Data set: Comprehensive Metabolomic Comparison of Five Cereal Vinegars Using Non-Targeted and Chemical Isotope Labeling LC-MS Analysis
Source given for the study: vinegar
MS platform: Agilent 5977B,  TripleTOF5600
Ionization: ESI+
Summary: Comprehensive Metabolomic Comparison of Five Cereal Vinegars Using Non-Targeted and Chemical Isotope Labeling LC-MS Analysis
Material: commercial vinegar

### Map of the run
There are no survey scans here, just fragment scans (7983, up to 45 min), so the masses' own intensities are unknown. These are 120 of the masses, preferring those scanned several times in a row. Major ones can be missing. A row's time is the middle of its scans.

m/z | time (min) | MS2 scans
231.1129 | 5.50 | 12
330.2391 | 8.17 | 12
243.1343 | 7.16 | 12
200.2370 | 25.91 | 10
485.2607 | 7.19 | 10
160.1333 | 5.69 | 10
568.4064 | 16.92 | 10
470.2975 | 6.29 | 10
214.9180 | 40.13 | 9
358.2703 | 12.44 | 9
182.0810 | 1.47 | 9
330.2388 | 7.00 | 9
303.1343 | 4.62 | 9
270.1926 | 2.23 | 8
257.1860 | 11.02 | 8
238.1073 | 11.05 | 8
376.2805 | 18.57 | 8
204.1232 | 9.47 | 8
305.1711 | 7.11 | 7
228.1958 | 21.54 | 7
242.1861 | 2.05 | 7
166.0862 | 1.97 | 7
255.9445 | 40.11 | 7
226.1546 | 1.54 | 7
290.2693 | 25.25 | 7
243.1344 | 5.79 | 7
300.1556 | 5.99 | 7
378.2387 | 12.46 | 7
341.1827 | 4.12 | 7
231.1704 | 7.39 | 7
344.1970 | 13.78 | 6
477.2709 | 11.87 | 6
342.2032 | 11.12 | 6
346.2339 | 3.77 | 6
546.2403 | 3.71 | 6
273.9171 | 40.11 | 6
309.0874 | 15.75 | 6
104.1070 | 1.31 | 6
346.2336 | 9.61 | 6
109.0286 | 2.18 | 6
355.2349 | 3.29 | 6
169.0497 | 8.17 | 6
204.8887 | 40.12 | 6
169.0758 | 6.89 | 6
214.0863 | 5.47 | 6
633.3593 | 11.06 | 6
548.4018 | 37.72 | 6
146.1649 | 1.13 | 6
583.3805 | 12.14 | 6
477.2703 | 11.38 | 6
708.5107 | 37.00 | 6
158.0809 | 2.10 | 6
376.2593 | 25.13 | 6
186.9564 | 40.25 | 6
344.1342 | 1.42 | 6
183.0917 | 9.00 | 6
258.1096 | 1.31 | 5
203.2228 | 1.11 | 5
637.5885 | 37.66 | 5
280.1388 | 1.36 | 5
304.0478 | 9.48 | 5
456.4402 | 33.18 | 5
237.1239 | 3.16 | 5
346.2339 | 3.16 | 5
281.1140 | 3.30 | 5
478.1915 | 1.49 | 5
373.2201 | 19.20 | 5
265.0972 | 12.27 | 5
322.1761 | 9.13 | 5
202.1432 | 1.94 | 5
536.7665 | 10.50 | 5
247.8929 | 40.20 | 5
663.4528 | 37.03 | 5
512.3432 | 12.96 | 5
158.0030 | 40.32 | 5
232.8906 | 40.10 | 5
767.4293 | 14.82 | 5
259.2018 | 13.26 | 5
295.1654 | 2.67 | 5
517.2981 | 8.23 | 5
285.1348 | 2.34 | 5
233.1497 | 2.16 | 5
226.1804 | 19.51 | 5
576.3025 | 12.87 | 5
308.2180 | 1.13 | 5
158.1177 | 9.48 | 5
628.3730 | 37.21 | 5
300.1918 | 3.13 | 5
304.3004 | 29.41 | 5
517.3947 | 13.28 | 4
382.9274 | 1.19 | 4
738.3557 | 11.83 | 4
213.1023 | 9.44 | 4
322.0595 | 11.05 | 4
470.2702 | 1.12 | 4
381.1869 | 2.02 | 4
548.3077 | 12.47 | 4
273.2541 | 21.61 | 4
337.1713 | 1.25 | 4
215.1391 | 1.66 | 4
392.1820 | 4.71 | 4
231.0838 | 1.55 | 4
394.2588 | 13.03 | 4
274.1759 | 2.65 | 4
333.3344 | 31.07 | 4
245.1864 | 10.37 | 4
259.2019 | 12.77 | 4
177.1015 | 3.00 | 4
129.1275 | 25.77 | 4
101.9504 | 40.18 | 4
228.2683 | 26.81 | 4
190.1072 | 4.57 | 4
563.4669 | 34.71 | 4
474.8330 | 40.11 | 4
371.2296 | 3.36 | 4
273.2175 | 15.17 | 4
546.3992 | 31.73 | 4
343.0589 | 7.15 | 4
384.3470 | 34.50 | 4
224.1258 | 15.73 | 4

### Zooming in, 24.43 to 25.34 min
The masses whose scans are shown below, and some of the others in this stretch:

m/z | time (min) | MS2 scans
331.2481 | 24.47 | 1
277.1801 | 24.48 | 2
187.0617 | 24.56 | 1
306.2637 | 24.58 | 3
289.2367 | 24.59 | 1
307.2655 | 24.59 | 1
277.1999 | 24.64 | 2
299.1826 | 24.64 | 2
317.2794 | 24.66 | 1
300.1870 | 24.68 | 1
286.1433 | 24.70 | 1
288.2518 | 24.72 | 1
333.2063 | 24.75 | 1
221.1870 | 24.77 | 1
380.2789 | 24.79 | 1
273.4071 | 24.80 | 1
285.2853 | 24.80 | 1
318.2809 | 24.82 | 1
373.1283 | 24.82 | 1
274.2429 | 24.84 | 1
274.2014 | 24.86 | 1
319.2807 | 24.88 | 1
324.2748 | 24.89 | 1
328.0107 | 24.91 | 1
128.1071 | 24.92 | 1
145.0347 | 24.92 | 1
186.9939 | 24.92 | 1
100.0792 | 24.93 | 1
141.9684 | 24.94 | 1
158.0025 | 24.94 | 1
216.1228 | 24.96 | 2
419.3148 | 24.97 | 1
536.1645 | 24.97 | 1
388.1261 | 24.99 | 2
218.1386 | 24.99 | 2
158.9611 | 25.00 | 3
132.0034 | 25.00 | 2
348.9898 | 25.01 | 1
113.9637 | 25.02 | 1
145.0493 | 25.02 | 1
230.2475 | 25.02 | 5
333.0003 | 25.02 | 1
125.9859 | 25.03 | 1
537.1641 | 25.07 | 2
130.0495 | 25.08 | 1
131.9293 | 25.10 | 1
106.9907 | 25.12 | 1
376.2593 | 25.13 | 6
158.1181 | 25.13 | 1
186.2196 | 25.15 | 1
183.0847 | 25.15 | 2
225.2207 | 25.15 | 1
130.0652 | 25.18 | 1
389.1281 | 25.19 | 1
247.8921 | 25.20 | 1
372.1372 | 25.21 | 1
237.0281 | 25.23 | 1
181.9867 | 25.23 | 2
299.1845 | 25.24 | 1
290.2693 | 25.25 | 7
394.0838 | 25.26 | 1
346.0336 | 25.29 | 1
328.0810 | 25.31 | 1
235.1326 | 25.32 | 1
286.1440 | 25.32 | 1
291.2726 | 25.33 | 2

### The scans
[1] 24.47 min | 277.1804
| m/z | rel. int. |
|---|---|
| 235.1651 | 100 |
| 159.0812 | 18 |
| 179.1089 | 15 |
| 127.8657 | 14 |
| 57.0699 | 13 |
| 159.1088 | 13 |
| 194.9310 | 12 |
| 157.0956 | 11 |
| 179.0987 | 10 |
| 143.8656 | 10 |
Ion C17H25O3+, likely [M+H]+ of C17H24O3; structure open. Some main peaks are unassigned, so the spectrum may be mixed.

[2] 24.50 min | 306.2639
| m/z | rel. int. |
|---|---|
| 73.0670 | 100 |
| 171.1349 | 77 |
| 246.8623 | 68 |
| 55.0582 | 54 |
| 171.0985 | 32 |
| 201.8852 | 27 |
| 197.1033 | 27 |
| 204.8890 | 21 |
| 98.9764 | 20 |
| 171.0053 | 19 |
Tentative composition C16H36NO4+. A better scan would help confirm this. Some main peaks are unassigned, so the spectrum may be mixed.

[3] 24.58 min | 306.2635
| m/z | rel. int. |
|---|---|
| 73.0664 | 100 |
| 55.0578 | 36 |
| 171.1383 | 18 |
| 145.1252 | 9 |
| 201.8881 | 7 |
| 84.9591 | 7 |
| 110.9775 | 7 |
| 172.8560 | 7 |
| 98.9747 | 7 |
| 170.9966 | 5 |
Tentative composition C16H36NO4+. A better scan would help confirm this. Some main peaks are unassigned, so the spectrum may be mixed.

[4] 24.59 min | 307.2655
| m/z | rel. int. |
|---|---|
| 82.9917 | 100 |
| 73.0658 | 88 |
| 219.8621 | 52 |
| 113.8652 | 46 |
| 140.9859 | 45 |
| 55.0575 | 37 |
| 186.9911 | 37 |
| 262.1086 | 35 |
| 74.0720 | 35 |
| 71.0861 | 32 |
Tentative composition C16H36NO4+. What was isolated is the M+1 isotope of that ion.

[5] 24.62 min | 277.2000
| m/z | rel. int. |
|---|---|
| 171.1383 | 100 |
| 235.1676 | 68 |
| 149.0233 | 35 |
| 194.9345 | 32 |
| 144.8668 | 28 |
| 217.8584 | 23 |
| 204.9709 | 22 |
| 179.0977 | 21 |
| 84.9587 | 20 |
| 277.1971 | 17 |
Unassigned.

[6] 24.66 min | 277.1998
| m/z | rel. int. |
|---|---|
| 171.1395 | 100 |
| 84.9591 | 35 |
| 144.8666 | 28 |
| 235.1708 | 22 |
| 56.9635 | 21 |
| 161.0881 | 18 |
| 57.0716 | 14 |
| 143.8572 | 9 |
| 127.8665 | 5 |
Tentative composition C14H29O5+. Some main peaks are unassigned, so the spectrum may be mixed.

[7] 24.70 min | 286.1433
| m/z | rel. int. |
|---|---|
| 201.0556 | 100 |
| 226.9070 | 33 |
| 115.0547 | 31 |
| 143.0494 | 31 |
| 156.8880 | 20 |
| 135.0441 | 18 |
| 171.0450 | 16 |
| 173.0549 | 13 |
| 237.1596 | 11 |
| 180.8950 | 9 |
Low-mass fragments fit 115.0547 C9H7+.

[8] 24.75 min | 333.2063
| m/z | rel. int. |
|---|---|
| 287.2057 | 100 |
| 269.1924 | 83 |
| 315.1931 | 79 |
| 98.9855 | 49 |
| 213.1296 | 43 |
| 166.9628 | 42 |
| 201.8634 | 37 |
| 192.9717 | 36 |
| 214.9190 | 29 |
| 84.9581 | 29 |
Ion C20H29O4+, likely [M+H]+ of C20H28O4; structure open. Some main peaks are unassigned, so the spectrum may be mixed.

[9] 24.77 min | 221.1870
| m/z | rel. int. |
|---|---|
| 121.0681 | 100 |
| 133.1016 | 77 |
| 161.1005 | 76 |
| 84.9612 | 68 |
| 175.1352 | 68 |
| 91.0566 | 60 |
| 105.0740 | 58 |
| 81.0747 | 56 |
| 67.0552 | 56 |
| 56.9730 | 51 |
No annotation.

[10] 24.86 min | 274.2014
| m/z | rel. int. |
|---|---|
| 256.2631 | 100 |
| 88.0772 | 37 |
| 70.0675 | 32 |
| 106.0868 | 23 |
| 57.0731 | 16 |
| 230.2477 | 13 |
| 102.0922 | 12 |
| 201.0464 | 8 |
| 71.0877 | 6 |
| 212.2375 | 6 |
Tentative composition C14H28NO4+. The call may need more than this one scan.

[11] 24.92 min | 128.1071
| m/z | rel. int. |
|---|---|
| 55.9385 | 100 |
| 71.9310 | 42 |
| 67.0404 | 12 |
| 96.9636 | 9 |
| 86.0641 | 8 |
The ion is C7H14NO+. Some main peaks are unassigned, so the spectrum may be mixed.

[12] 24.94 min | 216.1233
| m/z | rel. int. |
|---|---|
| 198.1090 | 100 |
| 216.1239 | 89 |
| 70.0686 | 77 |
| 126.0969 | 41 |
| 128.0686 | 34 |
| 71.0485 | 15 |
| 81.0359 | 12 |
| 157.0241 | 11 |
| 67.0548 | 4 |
The ion is C10H18NO4+. A better scan would help confirm this.

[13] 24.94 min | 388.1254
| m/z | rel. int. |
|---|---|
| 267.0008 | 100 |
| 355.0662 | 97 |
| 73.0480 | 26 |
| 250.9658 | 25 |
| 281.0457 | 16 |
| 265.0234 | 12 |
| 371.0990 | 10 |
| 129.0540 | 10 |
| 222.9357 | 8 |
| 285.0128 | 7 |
Likely siloxane background ion. Estimated probability 0.95.

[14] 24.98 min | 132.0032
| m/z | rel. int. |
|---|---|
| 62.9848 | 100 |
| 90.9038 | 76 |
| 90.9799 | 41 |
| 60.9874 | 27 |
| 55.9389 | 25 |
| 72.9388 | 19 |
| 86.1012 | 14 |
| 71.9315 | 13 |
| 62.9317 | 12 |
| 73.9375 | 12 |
Likely inorganic or metal-containing ion. Estimated probability 0.80.

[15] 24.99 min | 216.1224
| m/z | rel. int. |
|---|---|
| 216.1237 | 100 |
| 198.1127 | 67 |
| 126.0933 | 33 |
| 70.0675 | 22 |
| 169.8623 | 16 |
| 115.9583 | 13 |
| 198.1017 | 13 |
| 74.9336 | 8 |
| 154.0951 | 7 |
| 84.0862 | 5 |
The ion is C10H18NO4+. A better scan would help confirm this.

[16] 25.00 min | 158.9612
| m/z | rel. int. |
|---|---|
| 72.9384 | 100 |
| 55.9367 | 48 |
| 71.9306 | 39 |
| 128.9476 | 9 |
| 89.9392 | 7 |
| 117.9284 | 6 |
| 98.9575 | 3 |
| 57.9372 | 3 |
Likely inorganic or metal-containing ion. Estimated probability 0.80.

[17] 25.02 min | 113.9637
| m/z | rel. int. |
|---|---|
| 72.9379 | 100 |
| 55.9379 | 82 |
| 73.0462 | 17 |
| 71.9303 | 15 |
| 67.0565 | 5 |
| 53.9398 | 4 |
Likely inorganic or metal-containing ion. Estimated probability 0.80.

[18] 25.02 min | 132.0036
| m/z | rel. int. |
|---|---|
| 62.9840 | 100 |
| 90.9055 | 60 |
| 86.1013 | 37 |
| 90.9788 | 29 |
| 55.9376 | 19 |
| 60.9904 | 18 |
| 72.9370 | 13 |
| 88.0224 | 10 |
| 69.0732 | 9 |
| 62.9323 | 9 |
Likely inorganic or metal-containing ion. Estimated probability 0.80.

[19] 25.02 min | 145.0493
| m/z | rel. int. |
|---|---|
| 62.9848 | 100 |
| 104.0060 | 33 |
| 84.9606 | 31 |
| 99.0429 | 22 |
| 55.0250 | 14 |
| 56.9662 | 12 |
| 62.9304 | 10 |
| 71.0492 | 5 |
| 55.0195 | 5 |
Tentative composition C6H9O4+. Some main peaks are unassigned, so the spectrum may be mixed.

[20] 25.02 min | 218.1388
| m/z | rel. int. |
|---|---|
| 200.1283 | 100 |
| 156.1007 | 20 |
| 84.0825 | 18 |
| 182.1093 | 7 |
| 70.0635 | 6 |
Tentative composition C10H20NO4+. This ion alone may not settle the call. Estimated probability 0.67.
Peak formulas, by exact mass: 200.1283 = C10H18NO3+

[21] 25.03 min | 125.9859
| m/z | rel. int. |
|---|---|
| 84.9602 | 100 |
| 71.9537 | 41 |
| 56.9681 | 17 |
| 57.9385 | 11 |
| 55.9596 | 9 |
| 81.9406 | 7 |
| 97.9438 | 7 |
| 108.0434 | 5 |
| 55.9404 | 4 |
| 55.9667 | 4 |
Likely inorganic or metal-containing ion. Estimated probability 0.80.

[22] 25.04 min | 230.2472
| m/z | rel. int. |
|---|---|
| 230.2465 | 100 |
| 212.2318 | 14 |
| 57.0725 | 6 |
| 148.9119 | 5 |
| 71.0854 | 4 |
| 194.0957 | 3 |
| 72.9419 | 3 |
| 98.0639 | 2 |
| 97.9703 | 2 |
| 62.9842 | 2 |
Tentative composition C14H32NO+.

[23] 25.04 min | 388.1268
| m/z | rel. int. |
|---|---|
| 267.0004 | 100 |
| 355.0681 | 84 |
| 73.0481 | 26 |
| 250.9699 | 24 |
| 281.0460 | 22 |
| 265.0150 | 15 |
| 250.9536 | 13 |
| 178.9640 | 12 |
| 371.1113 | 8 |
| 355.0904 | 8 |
Likely siloxane background ion. Estimated probability 0.95.

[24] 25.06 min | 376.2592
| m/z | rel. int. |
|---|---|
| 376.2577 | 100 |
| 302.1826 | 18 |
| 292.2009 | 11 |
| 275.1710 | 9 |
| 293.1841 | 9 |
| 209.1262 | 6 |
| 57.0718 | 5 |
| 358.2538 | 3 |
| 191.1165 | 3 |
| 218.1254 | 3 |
Tentative composition C21H34N3O3+. A better scan would help confirm this.

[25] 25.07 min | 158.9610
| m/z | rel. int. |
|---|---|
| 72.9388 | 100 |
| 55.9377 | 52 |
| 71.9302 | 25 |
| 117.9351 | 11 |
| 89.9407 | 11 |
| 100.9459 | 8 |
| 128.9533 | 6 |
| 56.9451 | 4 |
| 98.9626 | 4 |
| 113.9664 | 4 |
Likely inorganic or metal-containing ion. Estimated probability 0.80.

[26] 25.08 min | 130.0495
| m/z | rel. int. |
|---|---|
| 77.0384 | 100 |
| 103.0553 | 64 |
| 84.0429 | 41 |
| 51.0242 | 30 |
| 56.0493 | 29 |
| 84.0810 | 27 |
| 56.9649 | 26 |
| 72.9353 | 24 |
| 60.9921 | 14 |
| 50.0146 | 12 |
The ion is C5H8NO3+.

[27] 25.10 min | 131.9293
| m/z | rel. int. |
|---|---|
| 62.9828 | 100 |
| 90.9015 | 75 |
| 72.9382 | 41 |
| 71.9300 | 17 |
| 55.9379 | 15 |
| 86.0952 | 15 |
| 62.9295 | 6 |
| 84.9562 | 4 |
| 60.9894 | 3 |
Likely inorganic or metal-containing ion. Estimated probability 0.80.

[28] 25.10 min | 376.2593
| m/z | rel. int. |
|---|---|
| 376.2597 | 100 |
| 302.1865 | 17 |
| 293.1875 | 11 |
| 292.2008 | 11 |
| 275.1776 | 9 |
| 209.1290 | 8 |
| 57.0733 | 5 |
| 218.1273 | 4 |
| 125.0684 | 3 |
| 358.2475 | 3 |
Tentatively CC(C)(C)C(=O)Nc1cc(NC(=O)C(C)(C)C)cc(NC(=O)C(C)(C)C)c1 (C21H33N3O3, [M+H]+). Estimated probability 0.68. Class: Benzene and substituted derivatives.
Ranked candidates for C21H33N3O3 [M+H]+: CC(C)(C)C(=O)Nc1cc(NC(=O)C(C)(C)C)cc(NC(=O)C(C)(C)C)c1 (0.68) | none of these (0.32)
Peak formulas, by exact mass: 209.1290 = C11H17N2O2+ | 275.1776 = C16H23N2O2+ | 292.2008 = C16H26N3O2+ | 293.1875 = C16H25N2O3+ | 302.1865 = C17H24N3O2+ | 358.2475 = C21H32N3O2+ | 376.2597 = precursor

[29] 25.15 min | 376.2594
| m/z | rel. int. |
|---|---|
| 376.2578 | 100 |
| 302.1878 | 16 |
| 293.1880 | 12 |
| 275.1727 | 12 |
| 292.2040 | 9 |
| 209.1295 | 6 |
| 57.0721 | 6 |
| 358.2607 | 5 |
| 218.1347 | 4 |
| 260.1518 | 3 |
Tentatively CC(C)(C)C(=O)Nc1cc(NC(=O)C(C)(C)C)cc(NC(=O)C(C)(C)C)c1 (C21H33N3O3, [M+H]+). Estimated probability 0.67. Class: Benzene and substituted derivatives.
Ranked candidates for C21H33N3O3 [M+H]+: CC(C)(C)C(=O)Nc1cc(NC(=O)C(C)(C)C)cc(NC(=O)C(C)(C)C)c1 (0.67) | none of these (0.33)
Peak formulas, by exact mass: 209.1295 = C11H17N2O2+ | 260.1518 = C15H20N2O2+• | 293.1880 = C16H25N2O3+ | 302.1878 = C17H24N3O2+ | 376.2578 = precursor

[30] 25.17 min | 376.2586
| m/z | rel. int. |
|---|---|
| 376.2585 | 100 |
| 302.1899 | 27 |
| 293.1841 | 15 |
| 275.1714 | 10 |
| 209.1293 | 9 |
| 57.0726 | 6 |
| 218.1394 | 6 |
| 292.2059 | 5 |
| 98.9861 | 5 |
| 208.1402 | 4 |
The ion is C21H34N3O3+. A better scan would help confirm this.

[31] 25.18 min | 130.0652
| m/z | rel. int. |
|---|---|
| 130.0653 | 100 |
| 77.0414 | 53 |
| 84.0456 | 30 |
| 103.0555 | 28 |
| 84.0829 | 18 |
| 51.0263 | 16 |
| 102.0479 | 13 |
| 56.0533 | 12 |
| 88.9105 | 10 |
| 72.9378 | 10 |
Tentative composition C9H8N+. The call may need more than this one scan. Some main peaks are unassigned, so the spectrum may be mixed.

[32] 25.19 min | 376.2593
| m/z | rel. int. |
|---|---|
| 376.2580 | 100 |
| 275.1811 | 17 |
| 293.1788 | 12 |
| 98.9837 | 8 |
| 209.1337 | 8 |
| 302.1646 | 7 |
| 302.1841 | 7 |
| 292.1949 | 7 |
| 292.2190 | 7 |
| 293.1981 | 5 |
The ion is C21H34N3O3+. A better scan would help confirm this.

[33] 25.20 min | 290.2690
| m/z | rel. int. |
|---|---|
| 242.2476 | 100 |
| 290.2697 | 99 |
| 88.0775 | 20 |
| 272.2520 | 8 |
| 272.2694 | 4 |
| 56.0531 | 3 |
Ion C16H36NO3+, likely [M+H]+ of C16H35NO3; structure open. A better scan would help confirm this. Estimated probability 0.84.
Ranked candidates for C16H35NO3 [M+H]+: N,N-bis(2-hydroxyethyl)dodecan-1-amine oxide, CCCCCCCCCCCC[N+]([O-])(CCO)CCO (0.44) | none of these (0.56)
Peak formulas, by exact mass: 242.2476 = C15H32NO+ | 290.2697 = precursor

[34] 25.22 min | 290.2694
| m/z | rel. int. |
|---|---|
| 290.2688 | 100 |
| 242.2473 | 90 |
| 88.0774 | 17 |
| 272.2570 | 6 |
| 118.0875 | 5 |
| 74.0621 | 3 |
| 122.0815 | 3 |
Ion C16H36NO3+, likely [M+H]+ of C16H35NO3; structure open. Estimated probability 0.80.
Ranked candidates for C16H35NO3 [M+H]+: N,N-bis(2-hydroxyethyl)dodecan-1-amine oxide, CCCCCCCCCCCC[N+]([O-])(CCO)CCO (0.46) | none of these (0.54)
Peak formulas, by exact mass: 118.0875 = C5H12NO2+ | 242.2473 = C15H32NO+ | 272.2570 = C16H34NO2+ | 290.2688 = precursor

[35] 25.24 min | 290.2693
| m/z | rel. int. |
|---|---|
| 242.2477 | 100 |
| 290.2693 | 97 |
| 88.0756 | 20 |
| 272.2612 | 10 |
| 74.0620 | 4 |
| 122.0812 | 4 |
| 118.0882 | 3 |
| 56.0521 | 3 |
Tentative composition C16H36NO3+. Estimated probability 0.50.
Ranked candidates for C16H36NO3 [M]+: dodecyl-hydroxy-bis(2-hydroxyethyl)azanium, CCCCCCCCCCCC[N+](O)(CCO)CCO (0.43) | none of these (0.57)
Peak formulas, by exact mass: 88.0756 = C4H10NO+ | 242.2477 = C15H32NO+ | 290.2693 = precursor

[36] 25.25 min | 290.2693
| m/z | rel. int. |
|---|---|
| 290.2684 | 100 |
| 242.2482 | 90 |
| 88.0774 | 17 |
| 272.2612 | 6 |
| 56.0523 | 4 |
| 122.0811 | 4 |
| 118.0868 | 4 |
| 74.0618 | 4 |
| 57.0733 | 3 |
Ion C16H36NO3+, likely [M+H]+ of C16H35NO3; structure open. Estimated probability 0.89. Class: Organonitrogen compounds.
Ranked candidates for C16H35NO3 [M+H]+: N,N-bis(2-hydroxyethyl)dodecan-1-amine oxide, CCCCCCCCCCCC[N+]([O-])(CCO)CCO (0.49) | none of these (0.51)
Peak formulas, by exact mass: 118.0868 = C5H12NO2+ | 122.0811 = C4H12NO3+ | 242.2482 = C15H32NO+ | 290.2684 = precursor

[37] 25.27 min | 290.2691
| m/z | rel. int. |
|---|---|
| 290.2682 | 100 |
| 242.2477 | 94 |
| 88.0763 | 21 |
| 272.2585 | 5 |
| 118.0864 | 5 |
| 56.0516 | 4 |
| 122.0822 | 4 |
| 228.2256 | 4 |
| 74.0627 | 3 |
Ion C16H36NO3+, likely [M+H]+ of C16H35NO3; structure open. Estimated probability 0.79. Class: Organonitrogen compounds.
Ranked candidates for C16H35NO3 [M+H]+: N,N-bis(2-hydroxyethyl)dodecan-1-amine oxide, CCCCCCCCCCCC[N+]([O-])(CCO)CCO (0.46) | none of these (0.54)
Peak formulas, by exact mass: 88.0763 = C4H10NO+ | 118.0864 = C5H12NO2+ | 122.0822 = C4H12NO3+ | 242.2477 = C15H32NO+ | 272.2585 = C16H34NO2+ | 290.2682 = precursor

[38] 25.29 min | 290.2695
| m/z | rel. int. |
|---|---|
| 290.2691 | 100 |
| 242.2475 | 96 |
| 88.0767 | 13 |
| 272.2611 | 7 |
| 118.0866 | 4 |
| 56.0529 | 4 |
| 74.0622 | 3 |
Tentative composition C16H36NO3+. Estimated probability 0.50.
Ranked candidates for C16H36NO3 [M]+: dodecyl-hydroxy-bis(2-hydroxyethyl)azanium, CCCCCCCCCCCC[N+](O)(CCO)CCO (0.43) | none of these (0.57)
Peak formulas, by exact mass: 88.0767 = C4H10NO+ | 118.0866 = C5H12NO2+ | 242.2475 = C15H32NO+ | 290.2691 = precursor

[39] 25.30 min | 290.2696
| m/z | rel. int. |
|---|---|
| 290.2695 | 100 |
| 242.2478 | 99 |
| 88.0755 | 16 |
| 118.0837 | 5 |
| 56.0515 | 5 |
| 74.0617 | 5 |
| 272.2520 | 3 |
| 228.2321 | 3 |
Ion C16H36NO3+, likely [M+H]+ of C16H35NO3; structure open. Estimated probability 0.87.
Ranked candidates for C16H35NO3 [M+H]+: N,N-bis(2-hydroxyethyl)dodecan-1-amine oxide, CCCCCCCCCCCC[N+]([O-])(CCO)CCO (0.49) | none of these (0.51)
Peak formulas, by exact mass: 88.0755 = C4H10NO+ | 242.2478 = C15H32NO+ | 290.2695 = precursor

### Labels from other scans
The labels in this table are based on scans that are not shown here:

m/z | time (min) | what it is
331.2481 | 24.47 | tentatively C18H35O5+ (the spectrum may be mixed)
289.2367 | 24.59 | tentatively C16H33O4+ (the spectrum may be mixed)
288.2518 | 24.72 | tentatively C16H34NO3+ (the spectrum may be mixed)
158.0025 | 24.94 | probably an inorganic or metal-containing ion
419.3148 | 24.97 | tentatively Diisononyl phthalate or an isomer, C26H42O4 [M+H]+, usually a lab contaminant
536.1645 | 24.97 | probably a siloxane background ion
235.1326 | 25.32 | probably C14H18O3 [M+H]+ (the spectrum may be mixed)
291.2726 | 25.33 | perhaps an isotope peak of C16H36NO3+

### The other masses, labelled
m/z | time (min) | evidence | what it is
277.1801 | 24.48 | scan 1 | probably C17H24O3 [M+H]+ (the spectrum may be mixed)
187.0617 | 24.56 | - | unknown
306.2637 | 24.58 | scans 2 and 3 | tentatively C16H36NO4+ (the spectrum may be mixed)
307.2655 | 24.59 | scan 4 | perhaps an isotope peak of C16H36NO4+
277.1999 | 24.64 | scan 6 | tentatively C14H29O5+ (the spectrum may be mixed)
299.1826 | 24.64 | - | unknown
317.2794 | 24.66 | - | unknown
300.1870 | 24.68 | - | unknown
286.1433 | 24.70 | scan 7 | unknown
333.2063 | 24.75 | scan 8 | probably C20H28O4 [M+H]+ (the spectrum may be mixed)
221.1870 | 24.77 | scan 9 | unknown
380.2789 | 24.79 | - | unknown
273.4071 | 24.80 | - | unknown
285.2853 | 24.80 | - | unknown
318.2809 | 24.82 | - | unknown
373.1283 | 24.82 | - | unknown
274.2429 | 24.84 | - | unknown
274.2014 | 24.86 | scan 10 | tentatively C14H28NO4+
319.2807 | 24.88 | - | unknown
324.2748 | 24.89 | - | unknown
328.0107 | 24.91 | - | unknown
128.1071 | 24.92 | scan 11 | probably C7H14NO+ (the spectrum may be mixed)
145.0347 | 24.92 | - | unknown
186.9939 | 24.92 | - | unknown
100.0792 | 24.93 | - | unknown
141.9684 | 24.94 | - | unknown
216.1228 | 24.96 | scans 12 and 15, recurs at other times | probably C10H18NO4+ (perhaps background, or a peak's tail)
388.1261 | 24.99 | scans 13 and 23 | probably a siloxane background ion
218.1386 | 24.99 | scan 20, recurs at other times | tentatively C10H20NO4+ (perhaps background, or a peak's tail)
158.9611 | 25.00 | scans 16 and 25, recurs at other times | probably an inorganic or metal-containing ion (perhaps background, or a peak's tail)
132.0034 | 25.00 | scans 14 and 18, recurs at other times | probably an inorganic or metal-containing ion (perhaps background, or a peak's tail)
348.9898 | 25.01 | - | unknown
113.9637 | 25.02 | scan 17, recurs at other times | probably an inorganic or metal-containing ion (perhaps background, or a peak's tail)
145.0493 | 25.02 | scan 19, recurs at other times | tentatively C6H9O4+ (the spectrum may be mixed) (perhaps background, or a peak's tail)
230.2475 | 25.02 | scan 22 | tentatively C14H32NO+
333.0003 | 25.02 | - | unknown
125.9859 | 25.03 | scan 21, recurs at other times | probably an inorganic or metal-containing ion (perhaps background, or a peak's tail)
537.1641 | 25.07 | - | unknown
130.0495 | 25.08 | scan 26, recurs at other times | probably C5H8NO3+ (perhaps background, or a peak's tail)
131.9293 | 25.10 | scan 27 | probably an inorganic or metal-containing ion
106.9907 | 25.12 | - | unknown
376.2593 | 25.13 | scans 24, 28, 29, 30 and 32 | tentatively CC(C)(C)C(=O)Nc1cc(NC(=O)C(C)(C)C)cc(NC(=O)C(C)(C)C)c1, C21H33N3O3 [M+H]+, usually a lab contaminant
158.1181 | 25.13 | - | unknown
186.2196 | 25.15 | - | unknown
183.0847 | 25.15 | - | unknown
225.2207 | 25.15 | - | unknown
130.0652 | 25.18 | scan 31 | tentatively C9H8N+ (the spectrum may be mixed)
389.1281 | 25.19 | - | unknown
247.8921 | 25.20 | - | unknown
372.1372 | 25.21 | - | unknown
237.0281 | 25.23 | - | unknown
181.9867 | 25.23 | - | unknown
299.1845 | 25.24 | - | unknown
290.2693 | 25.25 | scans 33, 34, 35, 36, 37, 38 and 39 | probably C16H35NO3 [M+H]+
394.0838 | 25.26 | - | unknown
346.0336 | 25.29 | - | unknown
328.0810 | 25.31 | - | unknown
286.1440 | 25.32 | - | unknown